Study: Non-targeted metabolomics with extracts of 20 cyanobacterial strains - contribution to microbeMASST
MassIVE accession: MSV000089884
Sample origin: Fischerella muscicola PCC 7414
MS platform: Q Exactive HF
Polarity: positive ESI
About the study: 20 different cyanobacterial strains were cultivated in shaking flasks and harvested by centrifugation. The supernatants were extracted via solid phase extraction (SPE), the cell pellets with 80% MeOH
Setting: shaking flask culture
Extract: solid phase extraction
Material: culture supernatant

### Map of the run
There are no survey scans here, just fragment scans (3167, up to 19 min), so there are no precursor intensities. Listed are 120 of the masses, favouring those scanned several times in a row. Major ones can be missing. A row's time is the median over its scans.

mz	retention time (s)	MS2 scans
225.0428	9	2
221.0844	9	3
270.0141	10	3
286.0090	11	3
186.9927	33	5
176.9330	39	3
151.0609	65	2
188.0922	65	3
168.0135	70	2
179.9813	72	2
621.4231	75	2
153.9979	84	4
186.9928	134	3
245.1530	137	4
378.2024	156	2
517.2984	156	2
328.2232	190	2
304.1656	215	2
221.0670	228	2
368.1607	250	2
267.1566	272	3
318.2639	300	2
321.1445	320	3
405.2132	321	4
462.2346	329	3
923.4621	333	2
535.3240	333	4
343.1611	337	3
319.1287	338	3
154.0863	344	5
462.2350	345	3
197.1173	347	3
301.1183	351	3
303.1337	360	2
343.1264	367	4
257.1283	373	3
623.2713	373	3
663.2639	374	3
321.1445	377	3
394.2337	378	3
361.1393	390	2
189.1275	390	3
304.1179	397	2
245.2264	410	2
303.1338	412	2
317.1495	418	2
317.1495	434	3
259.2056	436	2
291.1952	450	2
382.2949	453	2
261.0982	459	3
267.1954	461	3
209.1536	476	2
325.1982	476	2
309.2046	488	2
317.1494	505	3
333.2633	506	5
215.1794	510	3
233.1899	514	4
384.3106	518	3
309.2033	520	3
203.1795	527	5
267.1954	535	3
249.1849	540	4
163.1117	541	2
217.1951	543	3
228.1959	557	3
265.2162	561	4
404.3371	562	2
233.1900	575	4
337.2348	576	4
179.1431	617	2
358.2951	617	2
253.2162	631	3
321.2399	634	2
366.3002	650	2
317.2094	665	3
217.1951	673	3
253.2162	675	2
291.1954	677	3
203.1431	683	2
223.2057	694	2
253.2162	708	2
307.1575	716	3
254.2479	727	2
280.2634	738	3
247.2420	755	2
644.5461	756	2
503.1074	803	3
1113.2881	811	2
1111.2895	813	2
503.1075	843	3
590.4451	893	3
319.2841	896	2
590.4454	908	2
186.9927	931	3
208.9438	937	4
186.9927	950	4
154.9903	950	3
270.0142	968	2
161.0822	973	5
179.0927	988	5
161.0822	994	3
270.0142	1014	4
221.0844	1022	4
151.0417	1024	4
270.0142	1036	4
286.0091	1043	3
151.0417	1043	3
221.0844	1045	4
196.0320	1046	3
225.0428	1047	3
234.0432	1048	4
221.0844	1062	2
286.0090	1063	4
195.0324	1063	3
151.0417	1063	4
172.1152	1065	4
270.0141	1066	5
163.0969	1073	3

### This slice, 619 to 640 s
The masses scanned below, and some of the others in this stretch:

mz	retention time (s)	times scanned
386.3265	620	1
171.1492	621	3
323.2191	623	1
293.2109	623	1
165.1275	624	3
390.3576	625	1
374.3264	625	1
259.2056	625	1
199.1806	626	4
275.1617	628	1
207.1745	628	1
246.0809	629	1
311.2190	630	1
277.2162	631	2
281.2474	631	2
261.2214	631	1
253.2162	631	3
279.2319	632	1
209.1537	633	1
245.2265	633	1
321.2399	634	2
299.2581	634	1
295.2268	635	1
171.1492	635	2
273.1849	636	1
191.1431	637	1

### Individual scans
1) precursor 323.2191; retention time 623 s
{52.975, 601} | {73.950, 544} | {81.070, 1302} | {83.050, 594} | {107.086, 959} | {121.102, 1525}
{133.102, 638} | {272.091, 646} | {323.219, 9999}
Best ion formula, uncertain: C17H32NaO4+. This ion alone may not settle the call.
Assigned peaks: 323.219 = C17H32NaO4+ precursor | 133.102 = C10H13+ | 121.102 = C9H13+ | 107.086 = C8H11+ | 83.050 = C5H7O+ | 81.070 = C6H9+

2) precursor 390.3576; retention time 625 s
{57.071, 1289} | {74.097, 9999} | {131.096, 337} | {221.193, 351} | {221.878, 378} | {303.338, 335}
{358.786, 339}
Best ion formula, uncertain: C22H48NO4+.
Assigned peaks: 74.097 = C4H12N+ | 57.071 = C4H9+

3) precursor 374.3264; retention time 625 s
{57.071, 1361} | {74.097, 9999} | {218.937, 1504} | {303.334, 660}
The ion is C21H44NO4+.
Assigned peaks: 74.097 = C4H12N+ | 57.071 = C4H9+

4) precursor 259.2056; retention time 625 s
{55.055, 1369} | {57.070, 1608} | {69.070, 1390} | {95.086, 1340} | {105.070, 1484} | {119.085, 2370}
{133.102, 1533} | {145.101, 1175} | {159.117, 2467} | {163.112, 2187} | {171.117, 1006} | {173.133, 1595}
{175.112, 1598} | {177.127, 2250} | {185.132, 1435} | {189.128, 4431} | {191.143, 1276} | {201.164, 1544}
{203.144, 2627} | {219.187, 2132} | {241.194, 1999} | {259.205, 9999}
The ion is C18H27O+.
Assigned peaks: 259.205 = C18H27O+ precursor | 203.144 = C14H19O+ | 201.164 = C15H21+ | 191.143 = C13H19O+ | 189.128 = C13H17O+ | 177.127 = C12H17O+ | 175.112 = C12H15O+ | 173.133 = C13H17+ | 171.117 = C13H15+ | 163.112 = C11H15O+ | 159.117 = C12H15+ | 145.101 = C11H13+ | 133.102 = C10H13+ | 119.085 = C9H11+ | 105.070 = C8H9+ | 95.086 = C7H11+ | 69.070 = C5H9+ | 57.070 = C4H9+ | 55.055 = C4H7+

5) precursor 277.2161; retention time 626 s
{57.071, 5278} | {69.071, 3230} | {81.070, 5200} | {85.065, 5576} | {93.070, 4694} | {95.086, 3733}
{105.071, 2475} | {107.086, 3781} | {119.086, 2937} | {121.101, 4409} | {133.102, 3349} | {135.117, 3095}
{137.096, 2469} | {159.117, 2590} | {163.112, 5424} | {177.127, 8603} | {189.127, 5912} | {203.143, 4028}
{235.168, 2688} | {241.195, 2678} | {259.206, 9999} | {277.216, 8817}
The ion is C18H29O2+.
Assigned peaks: 277.216 = C18H29O2+ precursor | 259.206 = C18H27O+ | 203.143 = C14H19O+ | 189.127 = C13H17O+ | 177.127 = C12H17O+ | 163.112 = C11H15O+ | 159.117 = C12H15+ | 137.096 = C9H13O+ | 135.117 = C10H15+ | 133.102 = C10H13+ | 121.101 = C9H13+ | 119.086 = C9H11+ | 107.086 = C8H11+ | 105.071 = C8H9+ | 95.086 = C7H11+ | 93.070 = C7H9+ | 85.065 = C5H9O+ | 81.070 = C6H9+ | 69.071 = C5H9+ | 57.071 = C4H9+

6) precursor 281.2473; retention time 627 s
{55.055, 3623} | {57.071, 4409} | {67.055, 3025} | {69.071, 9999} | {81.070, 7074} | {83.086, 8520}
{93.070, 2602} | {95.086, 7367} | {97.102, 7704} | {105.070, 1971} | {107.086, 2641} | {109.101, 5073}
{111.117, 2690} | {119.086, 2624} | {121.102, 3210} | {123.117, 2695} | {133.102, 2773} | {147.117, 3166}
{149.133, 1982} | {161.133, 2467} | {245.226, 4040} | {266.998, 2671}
The ion is C18H33O2+. Likely class: Fatty Acyls.
Assigned peaks: 149.133 = C11H17+ | 147.117 = C11H15+ | 133.102 = C10H13+ | 123.117 = C9H15+ | 121.102 = C9H13+ | 119.086 = C9H11+ | 111.117 = C8H15+ | 109.101 = C8H13+ | 107.086 = C8H11+ | 105.070 = C8H9+ | 97.102 = C7H13+ | 95.086 = C7H11+ | 93.070 = C7H9+ | 83.086 = C6H11+ | 81.070 = C6H9+ | 69.071 = C5H9+ | 67.055 = C5H7+ | 57.071 = C4H9+ | 55.055 = C4H7+

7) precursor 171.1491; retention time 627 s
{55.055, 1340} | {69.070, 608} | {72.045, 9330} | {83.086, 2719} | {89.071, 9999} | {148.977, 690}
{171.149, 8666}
Ion C9H19N2O+, likely [M+H]+ of C9H18N2O; structure open.
Assigned peaks: 171.149 = C9H19N2O+ precursor | 89.071 = C3H9N2O+ | 83.086 = C6H11+ | 72.045 = C3H6NO+ | 69.070 = C5H9+ | 55.055 = C4H7+
Chance of each structure for C9H18N2O [M+H]+: 3-Cyclohexyl-1,1-dimethylurea, CN(C)C(=O)NC1CCCCC1 0.28 | other 0.72

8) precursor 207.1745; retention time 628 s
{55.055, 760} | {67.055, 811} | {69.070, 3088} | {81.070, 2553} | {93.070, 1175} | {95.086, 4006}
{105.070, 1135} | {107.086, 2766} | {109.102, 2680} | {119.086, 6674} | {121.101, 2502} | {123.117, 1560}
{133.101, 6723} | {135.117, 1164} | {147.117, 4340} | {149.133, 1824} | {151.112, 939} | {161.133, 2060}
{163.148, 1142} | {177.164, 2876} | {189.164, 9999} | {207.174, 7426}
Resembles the [M+H-2H2O]+ spectrum of 12-Hydroxy lauric acid (O=C(O)CCCCCCCCCCCO, m/z 181.1587); the precursor differs by +C2H2. That gives C14H23O+. Likely change: C2H2 more (two carbons and a double bond). Treat the relationship as a lead only.
Assigned peaks: 207.174 = C14H23O+ precursor | 189.164 = C14H21+ | 163.148 = C12H19+ | 161.133 = C12H17+ | 151.112 = C10H15O+ | 149.133 = C11H17+ | 147.117 = C11H15+ | 135.117 = C10H15+ | 133.101 = C10H13+ | 123.117 = C9H15+ | 121.101 = C9H13+ | 119.086 = C9H11+ | 109.102 = C8H13+ | 107.086 = C8H11+ | 105.070 = C8H9+ | 95.086 = C7H11+ | 93.070 = C7H9+ | 81.070 = C6H9+ | 69.070 = C5H9+ | 67.055 = C5H7+ | 55.055 = C4H7+

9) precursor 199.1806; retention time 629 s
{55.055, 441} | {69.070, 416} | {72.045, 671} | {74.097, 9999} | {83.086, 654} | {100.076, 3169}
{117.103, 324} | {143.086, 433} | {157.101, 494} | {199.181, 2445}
Ion C11H23N2O+, likely [M+H]+ of C11H22N2O; structure open. Likely class: Organic carbonic acids and derivatives.
Assigned peaks: 199.181 = C11H23N2O+ precursor | 100.076 = C5H10NO+ | 83.086 = C6H11+ | 74.097 = C4H12N+ | 72.045 = C3H6NO+ | 69.070 = C5H9+ | 55.055 = C4H7+
Chance of each structure for C11H22N2O [M+H]+: 3-cyclohexyl-1,1-diethylurea, CCN(CC)C(=O)NC1CCCCC1 0.20 | other 0.80

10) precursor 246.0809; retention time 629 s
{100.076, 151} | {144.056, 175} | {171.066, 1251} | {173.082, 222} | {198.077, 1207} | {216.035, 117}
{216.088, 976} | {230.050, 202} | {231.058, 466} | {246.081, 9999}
Ion C11H12N5S+, likely [M+H]+ of C11H11N5S; structure open.
Assigned peaks: 246.081 = C11H12N5S+ precursor | 231.058 = C10H9N5S+• | 230.050 = C10H8N5S+ | 216.035 = C9H6N5S+ | 198.077 = C10H8N5+ | 173.082 = C9H9N4+ | 171.066 = C9H7N4+ | 144.056 = C8H6N3+

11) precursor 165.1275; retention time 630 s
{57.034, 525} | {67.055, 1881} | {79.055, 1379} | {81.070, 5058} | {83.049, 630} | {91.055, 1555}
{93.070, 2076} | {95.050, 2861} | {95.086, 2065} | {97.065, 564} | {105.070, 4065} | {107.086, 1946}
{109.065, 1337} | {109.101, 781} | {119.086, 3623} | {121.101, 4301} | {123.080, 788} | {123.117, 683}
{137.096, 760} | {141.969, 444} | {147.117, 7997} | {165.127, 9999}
Ion C11H17O+, likely [M+H]+ of C11H16O; structure open. Likely class: Organooxygen compounds.
Assigned peaks: 165.127 = C11H17O+ precursor | 147.117 = C11H15+ | 137.096 = C9H13O+ | 123.117 = C9H15+ | 123.080 = C8H11O+ | 121.101 = C9H13+ | 119.086 = C9H11+ | 109.101 = C8H13+ | 109.065 = C7H9O+ | 107.086 = C8H11+ | 105.070 = C8H9+ | 97.065 = C6H9O+ | 95.086 = C7H11+ | 95.050 = C6H7O+ | 93.070 = C7H9+ | 91.055 = C7H7+ | 83.049 = C5H7O+ | 81.070 = C6H9+ | 79.055 = C6H7+ | 67.055 = C5H7+ | 57.034 = C3H5O+
Chance of each structure for C11H16O [M+H]+: bicyclo[5.3.1]undec-7-en-2-one, O=C1CCCCC2=CCCC1C2 0.10 | other 0.90

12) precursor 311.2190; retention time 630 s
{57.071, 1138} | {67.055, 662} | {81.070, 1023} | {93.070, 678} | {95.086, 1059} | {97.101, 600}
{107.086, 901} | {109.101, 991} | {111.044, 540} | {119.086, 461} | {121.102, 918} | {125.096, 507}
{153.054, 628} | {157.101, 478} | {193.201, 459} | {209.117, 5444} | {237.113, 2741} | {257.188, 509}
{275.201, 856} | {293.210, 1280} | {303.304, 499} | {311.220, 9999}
Precursor loses H2O to 293.210. By mass alone: 107.086 C8H11+, 97.101 C7H13+, 95.086 C7H11+, 93.070 C7H9+, 81.070 C6H9+, 67.055 C5H7+. Formula: undetermined. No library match.

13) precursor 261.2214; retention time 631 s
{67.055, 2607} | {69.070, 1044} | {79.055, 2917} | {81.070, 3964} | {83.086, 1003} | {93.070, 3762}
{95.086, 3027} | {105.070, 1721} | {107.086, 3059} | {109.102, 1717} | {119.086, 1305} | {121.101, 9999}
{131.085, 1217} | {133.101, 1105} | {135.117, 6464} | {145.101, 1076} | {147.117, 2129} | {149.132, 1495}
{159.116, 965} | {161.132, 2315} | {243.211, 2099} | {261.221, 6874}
The ion is C18H29O+.
Assigned peaks: 261.221 = C18H29O+ precursor | 243.211 = C18H27+ | 161.132 = C12H17+ | 159.116 = C12H15+ | 149.132 = C11H17+ | 147.117 = C11H15+ | 145.101 = C11H13+ | 135.117 = C10H15+ | 133.101 = C10H13+ | 131.085 = C10H11+ | 121.101 = C9H13+ | 119.086 = C9H11+ | 109.102 = C8H13+ | 107.086 = C8H11+ | 105.070 = C8H9+ | 95.086 = C7H11+ | 93.070 = C7H9+ | 83.086 = C6H11+ | 81.070 = C6H9+ | 79.055 = C6H7+ | 69.070 = C5H9+ | 67.055 = C5H7+

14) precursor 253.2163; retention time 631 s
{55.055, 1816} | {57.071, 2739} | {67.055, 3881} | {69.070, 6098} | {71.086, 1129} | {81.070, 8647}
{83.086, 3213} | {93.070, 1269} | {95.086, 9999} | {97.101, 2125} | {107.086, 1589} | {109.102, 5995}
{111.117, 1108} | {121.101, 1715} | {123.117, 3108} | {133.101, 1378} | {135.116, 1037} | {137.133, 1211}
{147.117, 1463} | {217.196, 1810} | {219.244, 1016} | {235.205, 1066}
The ion is C16H29O2+.
Assigned peaks: 217.196 = C16H25+ | 137.133 = C10H17+ | 135.116 = C10H15+ | 133.101 = C10H13+ | 123.117 = C9H15+ | 121.101 = C9H13+ | 111.117 = C8H15+ | 109.102 = C8H13+ | 107.086 = C8H11+ | 97.101 = C7H13+ | 95.086 = C7H11+ | 93.070 = C7H9+ | 83.086 = C6H11+ | 81.070 = C6H9+ | 71.086 = C5H11+ | 69.070 = C5H9+ | 67.055 = C5H7+ | 57.071 = C4H9+ | 55.055 = C4H7+

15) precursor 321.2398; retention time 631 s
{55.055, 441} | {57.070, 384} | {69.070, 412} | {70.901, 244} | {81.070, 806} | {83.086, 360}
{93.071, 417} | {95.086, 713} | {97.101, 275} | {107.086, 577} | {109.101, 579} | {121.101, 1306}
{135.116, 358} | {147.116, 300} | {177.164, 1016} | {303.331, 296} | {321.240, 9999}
The ion is C18H34NaO3+. This ion alone may not settle the call.
Assigned peaks: 321.240 = C18H34NaO3+ precursor | 177.164 = C13H21+ | 147.116 = C11H15+ | 135.116 = C10H15+ | 121.101 = C9H13+ | 109.101 = C8H13+ | 107.086 = C8H11+ | 97.101 = C7H13+ | 95.086 = C7H11+ | 93.071 = C7H9+ | 83.086 = C6H11+ | 81.070 = C6H9+ | 69.070 = C5H9+ | 57.070 = C4H9+ | 55.055 = C4H7+

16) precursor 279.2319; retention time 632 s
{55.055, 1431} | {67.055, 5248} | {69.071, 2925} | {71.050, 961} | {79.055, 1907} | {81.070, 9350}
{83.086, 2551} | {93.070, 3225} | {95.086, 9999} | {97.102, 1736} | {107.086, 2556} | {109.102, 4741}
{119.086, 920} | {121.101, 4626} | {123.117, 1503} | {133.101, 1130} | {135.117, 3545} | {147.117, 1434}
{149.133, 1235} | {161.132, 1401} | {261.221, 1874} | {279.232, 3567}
The ion is C18H31O2+. Likely class: Fatty Acyls.
Assigned peaks: 279.232 = C18H31O2+ precursor | 261.221 = C18H29O+ | 161.132 = C12H17+ | 149.133 = C11H17+ | 147.117 = C11H15+ | 135.117 = C10H15+ | 133.101 = C10H13+ | 123.117 = C9H15+ | 121.101 = C9H13+ | 119.086 = C9H11+ | 109.102 = C8H13+ | 107.086 = C8H11+ | 97.102 = C7H13+ | 95.086 = C7H11+ | 93.070 = C7H9+ | 83.086 = C6H11+ | 81.070 = C6H9+ | 79.055 = C6H7+ | 71.050 = C4H7O+ | 69.071 = C5H9+ | 67.055 = C5H7+ | 55.055 = C4H7+

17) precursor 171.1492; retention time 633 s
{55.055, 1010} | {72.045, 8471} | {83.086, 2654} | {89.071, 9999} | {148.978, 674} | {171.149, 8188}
Ion C9H19N2O+, likely [M+H]+ of C9H18N2O; structure open.
Assigned peaks: 171.149 = C9H19N2O+ precursor | 89.071 = C3H9N2O+ | 83.086 = C6H11+ | 72.045 = C3H6NO+ | 55.055 = C4H7+
Chance of each structure for C9H18N2O [M+H]+: 3-Cyclohexyl-1,1-dimethylurea, CN(C)C(=O)NC1CCCCC1 0.28 | other 0.72

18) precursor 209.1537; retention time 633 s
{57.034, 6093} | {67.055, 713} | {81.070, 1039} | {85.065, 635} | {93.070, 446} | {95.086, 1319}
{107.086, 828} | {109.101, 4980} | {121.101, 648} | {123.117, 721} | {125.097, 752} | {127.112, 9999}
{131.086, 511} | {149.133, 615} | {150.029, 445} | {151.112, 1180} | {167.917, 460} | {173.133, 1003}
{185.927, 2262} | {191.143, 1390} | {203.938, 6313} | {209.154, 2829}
The ion is C13H21O2+.
Assigned peaks: 209.154 = C13H21O2+ precursor | 191.143 = C13H19O+ | 173.133 = C13H17+ | 151.112 = C10H15O+ | 149.133 = C11H17+ | 131.086 = C10H11+ | 127.112 = C8H15O+ | 125.097 = C8H13O+ | 123.117 = C9H15+ | 121.101 = C9H13+ | 109.101 = C8H13+ | 107.086 = C8H11+ | 95.086 = C7H11+ | 93.070 = C7H9+ | 85.065 = C5H9O+ | 81.070 = C6H9+ | 67.055 = C5H7+ | 57.034 = C3H5O+

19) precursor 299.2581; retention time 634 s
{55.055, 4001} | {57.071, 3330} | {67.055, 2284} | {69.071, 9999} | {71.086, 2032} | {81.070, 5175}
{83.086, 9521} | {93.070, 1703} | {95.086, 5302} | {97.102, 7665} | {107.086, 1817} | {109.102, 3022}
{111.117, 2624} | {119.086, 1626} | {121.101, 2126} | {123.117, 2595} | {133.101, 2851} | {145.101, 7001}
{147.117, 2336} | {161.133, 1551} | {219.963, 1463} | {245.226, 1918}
The ion is C18H35O3+.
Assigned peaks: 245.226 = C18H29+ | 161.133 = C12H17+ | 147.117 = C11H15+ | 145.101 = C11H13+ | 133.101 = C10H13+ | 123.117 = C9H15+ | 121.101 = C9H13+ | 119.086 = C9H11+ | 111.117 = C8H15+ | 109.102 = C8H13+ | 107.086 = C8H11+ | 97.102 = C7H13+ | 95.086 = C7H11+ | 93.070 = C7H9+ | 83.086 = C6H11+ | 81.070 = C6H9+ | 71.086 = C5H11+ | 69.071 = C5H9+ | 67.055 = C5H7+ | 57.071 = C4H9+ | 55.055 = C4H7+

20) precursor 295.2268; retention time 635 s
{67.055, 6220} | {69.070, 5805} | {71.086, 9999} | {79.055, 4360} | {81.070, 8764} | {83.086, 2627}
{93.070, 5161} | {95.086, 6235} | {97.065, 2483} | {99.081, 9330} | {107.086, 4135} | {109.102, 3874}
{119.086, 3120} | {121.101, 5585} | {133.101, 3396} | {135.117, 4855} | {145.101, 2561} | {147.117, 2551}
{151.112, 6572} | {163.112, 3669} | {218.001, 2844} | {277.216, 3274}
The ion is C18H31O3+.
Assigned peaks: 277.216 = C18H29O2+ | 163.112 = C11H15O+ | 151.112 = C10H15O+ | 147.117 = C11H15+ | 145.101 = C11H13+ | 135.117 = C10H15+ | 133.101 = C10H13+ | 121.101 = C9H13+ | 119.086 = C9H11+ | 109.102 = C8H13+ | 107.086 = C8H11+ | 99.081 = C6H11O+ | 97.065 = C6H9O+ | 95.086 = C7H11+ | 93.070 = C7H9+ | 83.086 = C6H11+ | 81.070 = C6H9+ | 79.055 = C6H7+ | 71.086 = C5H11+ | 69.070 = C5H9+ | 67.055 = C5H7+

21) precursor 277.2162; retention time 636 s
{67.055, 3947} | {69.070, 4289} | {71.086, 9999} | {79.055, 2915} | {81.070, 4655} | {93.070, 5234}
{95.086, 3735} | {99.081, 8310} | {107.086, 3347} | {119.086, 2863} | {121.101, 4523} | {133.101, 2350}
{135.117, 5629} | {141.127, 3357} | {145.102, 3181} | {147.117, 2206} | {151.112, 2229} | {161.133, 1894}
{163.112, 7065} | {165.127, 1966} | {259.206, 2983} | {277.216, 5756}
The ion is C18H29O2+.
Assigned peaks: 277.216 = C18H29O2+ precursor | 259.206 = C18H27O+ | 165.127 = C11H17O+ | 163.112 = C11H15O+ | 161.133 = C12H17+ | 151.112 = C10H15O+ | 147.117 = C11H15+ | 145.102 = C11H13+ | 141.127 = C9H17O+ | 135.117 = C10H15+ | 133.101 = C10H13+ | 121.101 = C9H13+ | 119.086 = C9H11+ | 107.086 = C8H11+ | 99.081 = C6H11O+ | 95.086 = C7H11+ | 93.070 = C7H9+ | 81.070 = C6H9+ | 79.055 = C6H7+ | 71.086 = C5H11+ | 69.070 = C5H9+ | 67.055 = C5H7+

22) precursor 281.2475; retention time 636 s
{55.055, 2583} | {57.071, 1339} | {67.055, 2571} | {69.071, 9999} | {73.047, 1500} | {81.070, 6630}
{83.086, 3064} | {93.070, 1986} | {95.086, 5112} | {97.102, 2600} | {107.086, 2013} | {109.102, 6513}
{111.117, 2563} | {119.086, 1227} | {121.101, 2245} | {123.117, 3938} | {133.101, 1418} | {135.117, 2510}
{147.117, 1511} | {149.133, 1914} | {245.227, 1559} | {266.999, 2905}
The ion is C18H33O2+. Likely class: Fatty Acyls.
Assigned peaks: 245.227 = C18H29+ | 149.133 = C11H17+ | 147.117 = C11H15+ | 135.117 = C10H15+ | 133.101 = C10H13+ | 123.117 = C9H15+ | 121.101 = C9H13+ | 119.086 = C9H11+ | 111.117 = C8H15+ | 109.102 = C8H13+ | 107.086 = C8H11+ | 97.102 = C7H13+ | 95.086 = C7H11+ | 93.070 = C7H9+ | 83.086 = C6H11+ | 81.070 = C6H9+ | 69.071 = C5H9+ | 67.055 = C5H7+ | 57.071 = C4H9+ | 55.055 = C4H7+

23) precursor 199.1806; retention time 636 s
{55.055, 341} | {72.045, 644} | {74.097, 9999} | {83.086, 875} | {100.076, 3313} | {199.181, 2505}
Ion C11H23N2O+, likely [M+H]+ of C11H22N2O; structure open. Likely class: Organic carbonic acids and derivatives.
Assigned peaks: 199.181 = C11H23N2O+ precursor | 100.076 = C5H10NO+ | 83.086 = C6H11+ | 74.097 = C4H12N+ | 72.045 = C3H6NO+
Chance of each structure for C11H22N2O [M+H]+: 3-cyclohexyl-1,1-diethylurea, CCN(CC)C(=O)NC1CCCCC1 0.20 | other 0.80

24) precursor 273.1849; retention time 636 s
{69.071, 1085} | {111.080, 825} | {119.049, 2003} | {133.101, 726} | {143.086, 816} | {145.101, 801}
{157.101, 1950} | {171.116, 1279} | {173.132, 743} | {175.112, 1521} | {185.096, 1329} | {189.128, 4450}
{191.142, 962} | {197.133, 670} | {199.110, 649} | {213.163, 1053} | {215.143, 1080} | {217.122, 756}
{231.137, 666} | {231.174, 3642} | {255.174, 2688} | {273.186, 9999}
Ion C18H25O2+, likely [M+H]+ of C18H24O2; structure open.
Assigned peaks: 273.186 = C18H25O2+ precursor | 231.174 = C16H23O+ | 217.122 = C14H17O2+ | 215.143 = C15H19O+ | 197.133 = C15H17+ | 189.128 = C13H17O+ | 185.096 = C13H13O+ | 175.112 = C12H15O+ | 171.116 = C13H15+ | 157.101 = C12H13+ | 145.101 = C11H13+ | 143.086 = C11H11+ | 133.101 = C10H13+ | 119.049 = C8H7O+ | 111.080 = C7H11O+ | 69.071 = C5H9+
Chance of each structure for C18H24O2 [M+H]+: 4-oxo-beta-apo-13-carotenone, CC(=O)C=CC=C(C)C=CC1=C(C)C(=O)CCC1(C)C 0.30 | other 0.70

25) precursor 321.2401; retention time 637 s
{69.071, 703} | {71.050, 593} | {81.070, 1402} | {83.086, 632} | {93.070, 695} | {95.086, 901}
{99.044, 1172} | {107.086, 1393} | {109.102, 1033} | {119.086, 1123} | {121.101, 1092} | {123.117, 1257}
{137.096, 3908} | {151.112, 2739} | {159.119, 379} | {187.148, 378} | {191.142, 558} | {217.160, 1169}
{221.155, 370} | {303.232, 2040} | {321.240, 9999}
The ion is C18H34NaO3+. This ion alone may not settle the call.
Assigned peaks: 321.240 = C18H34NaO3+ precursor | 151.112 = C10H15O+ | 137.096 = C9H13O+ | 123.117 = C9H15+ | 121.101 = C9H13+ | 119.086 = C9H11+ | 109.102 = C8H13+ | 107.086 = C8H11+ | 99.044 = C5H7O2+ | 95.086 = C7H11+ | 93.070 = C7H9+ | 83.086 = C6H11+ | 81.070 = C6H9+ | 71.050 = C4H7O+ | 69.071 = C5H9+

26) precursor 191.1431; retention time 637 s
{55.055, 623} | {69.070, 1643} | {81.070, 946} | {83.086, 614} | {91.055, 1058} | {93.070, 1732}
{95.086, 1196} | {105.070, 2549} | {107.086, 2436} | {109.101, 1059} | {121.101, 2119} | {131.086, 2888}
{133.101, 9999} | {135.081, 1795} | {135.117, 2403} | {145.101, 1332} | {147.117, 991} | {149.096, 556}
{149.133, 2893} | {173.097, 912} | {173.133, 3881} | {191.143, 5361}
The ion is C13H19O+.
Assigned peaks: 191.143 = C13H19O+ precursor | 173.133 = C13H17+ | 149.133 = C11H17+ | 149.096 = C10H13O+ | 147.117 = C11H15+ | 145.101 = C11H13+ | 135.117 = C10H15+ | 135.081 = C9H11O+ | 133.101 = C10H13+ | 131.086 = C10H11+ | 121.101 = C9H13+ | 109.101 = C8H13+ | 107.086 = C8H11+ | 105.070 = C8H9+ | 95.086 = C7H11+ | 93.070 = C7H9+ | 91.055 = C7H7+ | 83.086 = C6H11+ | 81.070 = C6H9+ | 69.070 = C5H9+ | 55.055 = C4H7+

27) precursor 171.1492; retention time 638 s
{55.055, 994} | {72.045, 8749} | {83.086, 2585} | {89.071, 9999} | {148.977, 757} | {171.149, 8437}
Ion C9H19N2O+, likely [M+H]+ of C9H18N2O; structure open.
Assigned peaks: 171.149 = C9H19N2O+ precursor | 89.071 = C3H9N2O+ | 83.086 = C6H11+ | 72.045 = C3H6NO+ | 55.055 = C4H7+
Chance of each structure for C9H18N2O [M+H]+: 3-Cyclohexyl-1,1-dimethylurea, CN(C)C(=O)NC1CCCCC1 0.28 | other 0.72

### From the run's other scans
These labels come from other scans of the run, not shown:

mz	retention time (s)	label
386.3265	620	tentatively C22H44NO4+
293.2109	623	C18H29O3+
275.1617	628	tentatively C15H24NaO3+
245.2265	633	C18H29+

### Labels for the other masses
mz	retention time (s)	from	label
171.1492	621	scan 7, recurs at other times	probably C9H18N2O [M+H]+ (perhaps background, or a peak's tail)
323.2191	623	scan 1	tentatively C17H32NaO4+
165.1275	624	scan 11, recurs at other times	probably C11H16O [M+H]+ (perhaps background, or a peak's tail)
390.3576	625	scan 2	tentatively C22H48NO4+
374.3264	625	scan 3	C21H44NO4+
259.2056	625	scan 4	C18H27O+
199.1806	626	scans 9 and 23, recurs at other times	probably C11H22N2O [M+H]+ (perhaps background, or a peak's tail)
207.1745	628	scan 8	C14H23O+
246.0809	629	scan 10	probably C11H11N5S [M+H]+
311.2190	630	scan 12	no label
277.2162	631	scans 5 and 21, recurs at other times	C18H29O2+ (perhaps background, or a peak's tail)
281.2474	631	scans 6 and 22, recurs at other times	C18H33O2+ (perhaps background, or a peak's tail)
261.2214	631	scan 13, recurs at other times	C18H29O+ (perhaps background, or a peak's tail)
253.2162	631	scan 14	C16H29O2+
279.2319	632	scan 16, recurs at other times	C18H31O2+ (perhaps background, or a peak's tail)
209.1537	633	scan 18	C13H21O2+
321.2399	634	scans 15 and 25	probably C18H34NaO3+
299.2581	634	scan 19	C18H35O3+
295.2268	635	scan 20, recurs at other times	C18H31O3+ (perhaps background, or a peak's tail)
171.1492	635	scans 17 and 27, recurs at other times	probably C9H18N2O [M+H]+ (perhaps background, or a peak's tail)
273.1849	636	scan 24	probably C18H24O2 [M+H]+
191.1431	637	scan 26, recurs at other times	C13H19O+ (perhaps background, or a peak's tail)